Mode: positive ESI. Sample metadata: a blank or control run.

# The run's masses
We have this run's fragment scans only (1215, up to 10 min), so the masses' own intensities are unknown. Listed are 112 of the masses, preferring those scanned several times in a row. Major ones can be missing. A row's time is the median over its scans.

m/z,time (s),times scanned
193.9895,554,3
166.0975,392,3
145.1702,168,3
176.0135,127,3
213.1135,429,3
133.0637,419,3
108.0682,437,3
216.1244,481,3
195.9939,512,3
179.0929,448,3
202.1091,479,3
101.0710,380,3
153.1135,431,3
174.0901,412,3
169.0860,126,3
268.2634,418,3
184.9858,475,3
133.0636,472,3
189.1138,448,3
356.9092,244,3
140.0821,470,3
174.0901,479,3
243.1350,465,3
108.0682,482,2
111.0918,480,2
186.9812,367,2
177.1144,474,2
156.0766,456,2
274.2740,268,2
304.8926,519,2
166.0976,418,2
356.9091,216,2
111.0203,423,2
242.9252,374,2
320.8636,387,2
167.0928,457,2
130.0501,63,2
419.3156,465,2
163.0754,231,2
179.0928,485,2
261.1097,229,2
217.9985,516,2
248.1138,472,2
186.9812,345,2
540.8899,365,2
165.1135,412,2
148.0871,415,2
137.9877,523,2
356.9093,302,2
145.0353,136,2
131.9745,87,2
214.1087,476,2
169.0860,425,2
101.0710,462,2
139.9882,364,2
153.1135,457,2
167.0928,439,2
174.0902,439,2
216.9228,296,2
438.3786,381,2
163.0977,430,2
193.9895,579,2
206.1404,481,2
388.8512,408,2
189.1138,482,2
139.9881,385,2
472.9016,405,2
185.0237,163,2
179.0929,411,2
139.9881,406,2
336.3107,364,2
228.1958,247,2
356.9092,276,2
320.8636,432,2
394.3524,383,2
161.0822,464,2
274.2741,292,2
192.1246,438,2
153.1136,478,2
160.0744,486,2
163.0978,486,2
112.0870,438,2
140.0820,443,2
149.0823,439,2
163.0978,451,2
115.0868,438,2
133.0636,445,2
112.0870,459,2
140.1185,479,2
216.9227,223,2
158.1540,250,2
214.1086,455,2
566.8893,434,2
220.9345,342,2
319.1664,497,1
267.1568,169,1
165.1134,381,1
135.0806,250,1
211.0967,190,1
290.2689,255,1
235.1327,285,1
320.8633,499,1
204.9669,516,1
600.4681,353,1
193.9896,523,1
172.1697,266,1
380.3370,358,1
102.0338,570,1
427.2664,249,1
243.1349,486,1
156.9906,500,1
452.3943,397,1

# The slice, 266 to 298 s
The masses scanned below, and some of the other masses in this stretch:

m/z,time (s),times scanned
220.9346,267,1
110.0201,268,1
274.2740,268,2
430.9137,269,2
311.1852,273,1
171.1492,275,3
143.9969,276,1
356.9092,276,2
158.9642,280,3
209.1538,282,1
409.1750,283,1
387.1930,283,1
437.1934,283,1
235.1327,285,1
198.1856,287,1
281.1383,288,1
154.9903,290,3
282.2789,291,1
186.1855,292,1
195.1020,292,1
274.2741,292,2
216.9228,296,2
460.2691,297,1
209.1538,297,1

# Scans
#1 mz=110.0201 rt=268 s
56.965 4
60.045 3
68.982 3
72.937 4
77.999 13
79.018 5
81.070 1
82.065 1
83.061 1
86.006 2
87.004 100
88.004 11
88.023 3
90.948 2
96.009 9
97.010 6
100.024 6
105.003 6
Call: Reads as inorganic or metal-containing ion. This scan alone may not settle the call. (p = 0.89)

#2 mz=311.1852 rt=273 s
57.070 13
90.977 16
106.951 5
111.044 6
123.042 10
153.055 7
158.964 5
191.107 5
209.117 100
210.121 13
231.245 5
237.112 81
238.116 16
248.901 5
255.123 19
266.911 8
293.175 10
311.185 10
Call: Ion C17H27O5+, likely [M+H]+ of C17H26O5; structure open. (p = 0.79).
Assigned peaks: 57.070 = C4H9+ | 111.044 = C6H7O2+ | 153.055 = C8H9O3+ | 191.107 = C12H15O2+ | 209.117 = C12H17O3+ | 237.112 = C13H17O4+ loss of C4H10O | 255.123 = C13H19O5+ loss of C4H8 | 293.175 = C17H25O4+ loss of H2O | 311.185 = precursor

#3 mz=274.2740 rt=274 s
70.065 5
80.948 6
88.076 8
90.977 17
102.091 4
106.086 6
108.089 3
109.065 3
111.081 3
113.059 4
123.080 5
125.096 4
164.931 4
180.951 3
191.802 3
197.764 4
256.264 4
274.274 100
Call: The ion is C16H36NO2+.

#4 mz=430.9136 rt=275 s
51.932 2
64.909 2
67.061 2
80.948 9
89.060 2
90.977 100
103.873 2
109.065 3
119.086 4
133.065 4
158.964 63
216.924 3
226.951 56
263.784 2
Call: Reads as salt cluster ion. (p = 0.84)

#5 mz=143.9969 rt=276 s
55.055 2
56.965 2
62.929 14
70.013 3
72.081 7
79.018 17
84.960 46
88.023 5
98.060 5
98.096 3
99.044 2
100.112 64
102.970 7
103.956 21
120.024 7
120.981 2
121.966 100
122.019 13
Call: Low-mass fragments fit 79.018 C5H3O+. Formula: undetermined. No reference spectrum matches.

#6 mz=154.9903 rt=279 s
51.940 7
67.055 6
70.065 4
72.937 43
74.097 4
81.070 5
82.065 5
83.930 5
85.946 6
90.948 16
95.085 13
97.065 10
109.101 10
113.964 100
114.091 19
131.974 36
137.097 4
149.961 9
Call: Probably not a sample metabolite as such: iron adduct ion, FeC4H7N2O+. (p = 0.96)

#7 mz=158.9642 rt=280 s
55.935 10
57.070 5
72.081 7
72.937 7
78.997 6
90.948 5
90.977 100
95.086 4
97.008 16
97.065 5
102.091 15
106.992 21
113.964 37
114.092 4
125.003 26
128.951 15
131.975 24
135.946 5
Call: Reads as salt cluster ion. This scan alone may not settle the call. (p = 0.78)

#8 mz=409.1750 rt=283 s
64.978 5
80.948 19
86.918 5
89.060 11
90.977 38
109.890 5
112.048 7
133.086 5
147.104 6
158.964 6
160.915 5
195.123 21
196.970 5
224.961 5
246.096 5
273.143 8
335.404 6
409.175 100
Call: Best ion formula, uncertain: C21H26N2NaO5+. This ion alone may not settle the call.

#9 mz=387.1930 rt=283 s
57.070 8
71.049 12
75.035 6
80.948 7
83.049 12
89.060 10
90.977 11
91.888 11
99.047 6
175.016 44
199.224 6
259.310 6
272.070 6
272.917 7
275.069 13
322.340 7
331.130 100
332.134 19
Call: Best ion formula, uncertain: C21H27N2O5+. This scan alone may not settle the call. (p = 0.69).
Assigned peaks: 57.070 = C4H9+ | 71.049 = C4H7O+ | 83.049 = C5H7O+ | 331.130 = C17H19N2O5+ loss of C4H8

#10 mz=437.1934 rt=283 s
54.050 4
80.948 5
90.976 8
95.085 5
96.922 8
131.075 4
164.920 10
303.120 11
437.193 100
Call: Tentatively Eplerenone, COC(=O)C1CC2=CC(=O)CCC2(C)C23OC2CC2(C)C(CCC24CCC(=O)O4)C13 (C24H30O6, [M+Na]+).

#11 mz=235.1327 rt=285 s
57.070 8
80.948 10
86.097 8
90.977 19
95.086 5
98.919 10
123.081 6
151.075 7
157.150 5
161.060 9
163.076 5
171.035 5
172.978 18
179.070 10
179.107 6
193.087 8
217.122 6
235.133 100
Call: Mass differences fit H2O to 217.122, C3H6 to 193.087, C4H8 to 179.070. Low-mass fragments fit 123.081 C8H11O+, 95.086 C7H11+, 86.097 C5H12N+, 57.070 C4H9+. Formula: undetermined. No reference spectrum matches.

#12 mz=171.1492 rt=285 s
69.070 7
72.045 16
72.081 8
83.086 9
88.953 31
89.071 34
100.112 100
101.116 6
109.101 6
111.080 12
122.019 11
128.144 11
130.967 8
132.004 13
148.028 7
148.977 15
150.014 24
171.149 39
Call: Ion C9H19N2O+, likely [M+H]+ of C9H18N2O; structure open. (p = 0.84).
Assigned peaks: 69.070 = C5H9+ | 72.045 = C3H6NO+ loss of C6H13N | 72.081 = C4H10N+ loss of C5H9NO | 83.086 = C6H11+ loss of C3H8N2O | 89.071 = C3H9N2O+ loss of C6H10 | 100.112 = C6H14N+ loss of C3H5NO | 109.101 = C8H13+ loss of CH6N2O | 111.080 = C7H11O+ loss of C2H8N2 | 128.144 = C8H18N+ loss of HNCO | 171.149 = precursor

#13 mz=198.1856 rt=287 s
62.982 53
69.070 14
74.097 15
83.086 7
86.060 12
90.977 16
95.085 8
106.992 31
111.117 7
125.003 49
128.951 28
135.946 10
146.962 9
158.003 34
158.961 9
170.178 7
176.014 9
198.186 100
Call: The ion is C12H24NO+. This scan alone may not settle the call. Much of the strong signal is not assigned to this ion.

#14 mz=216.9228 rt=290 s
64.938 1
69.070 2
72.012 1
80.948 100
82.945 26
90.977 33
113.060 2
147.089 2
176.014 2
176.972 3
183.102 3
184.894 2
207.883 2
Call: Probably not a sample metabolite as such: salt cluster ion, C2O2ClF3Na3+. (p = 0.97)

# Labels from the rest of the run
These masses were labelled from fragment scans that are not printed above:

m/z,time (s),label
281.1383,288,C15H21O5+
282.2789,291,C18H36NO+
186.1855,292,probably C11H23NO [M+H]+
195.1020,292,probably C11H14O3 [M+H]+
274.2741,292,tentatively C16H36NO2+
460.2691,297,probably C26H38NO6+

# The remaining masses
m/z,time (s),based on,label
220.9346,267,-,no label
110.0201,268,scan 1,probably an inorganic or metal-containing ion
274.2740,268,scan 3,probably C16H36NO2+
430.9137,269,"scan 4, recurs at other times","probably a salt cluster ion (perhaps background, or a peak's tail)"
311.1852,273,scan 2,probably C17H26O5 [M+H]+
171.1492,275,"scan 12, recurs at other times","probably C9H18N2O [M+H]+ (perhaps background, or a peak's tail)"
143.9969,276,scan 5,no label
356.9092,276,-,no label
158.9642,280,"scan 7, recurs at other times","probably a salt cluster ion (perhaps background, or a peak's tail)"
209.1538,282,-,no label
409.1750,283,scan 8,tentatively C21H26N2NaO5+
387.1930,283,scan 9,tentatively C21H27N2O5+
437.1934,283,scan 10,"tentatively Eplerenone, C24H30O6 [M+Na]+"
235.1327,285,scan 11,no label
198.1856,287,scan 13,probably C12H24NO+ (the spectrum may be mixed)
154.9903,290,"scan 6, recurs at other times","probably an iron adduct ion (perhaps background, or a peak's tail)"
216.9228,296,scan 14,probably a salt cluster ion
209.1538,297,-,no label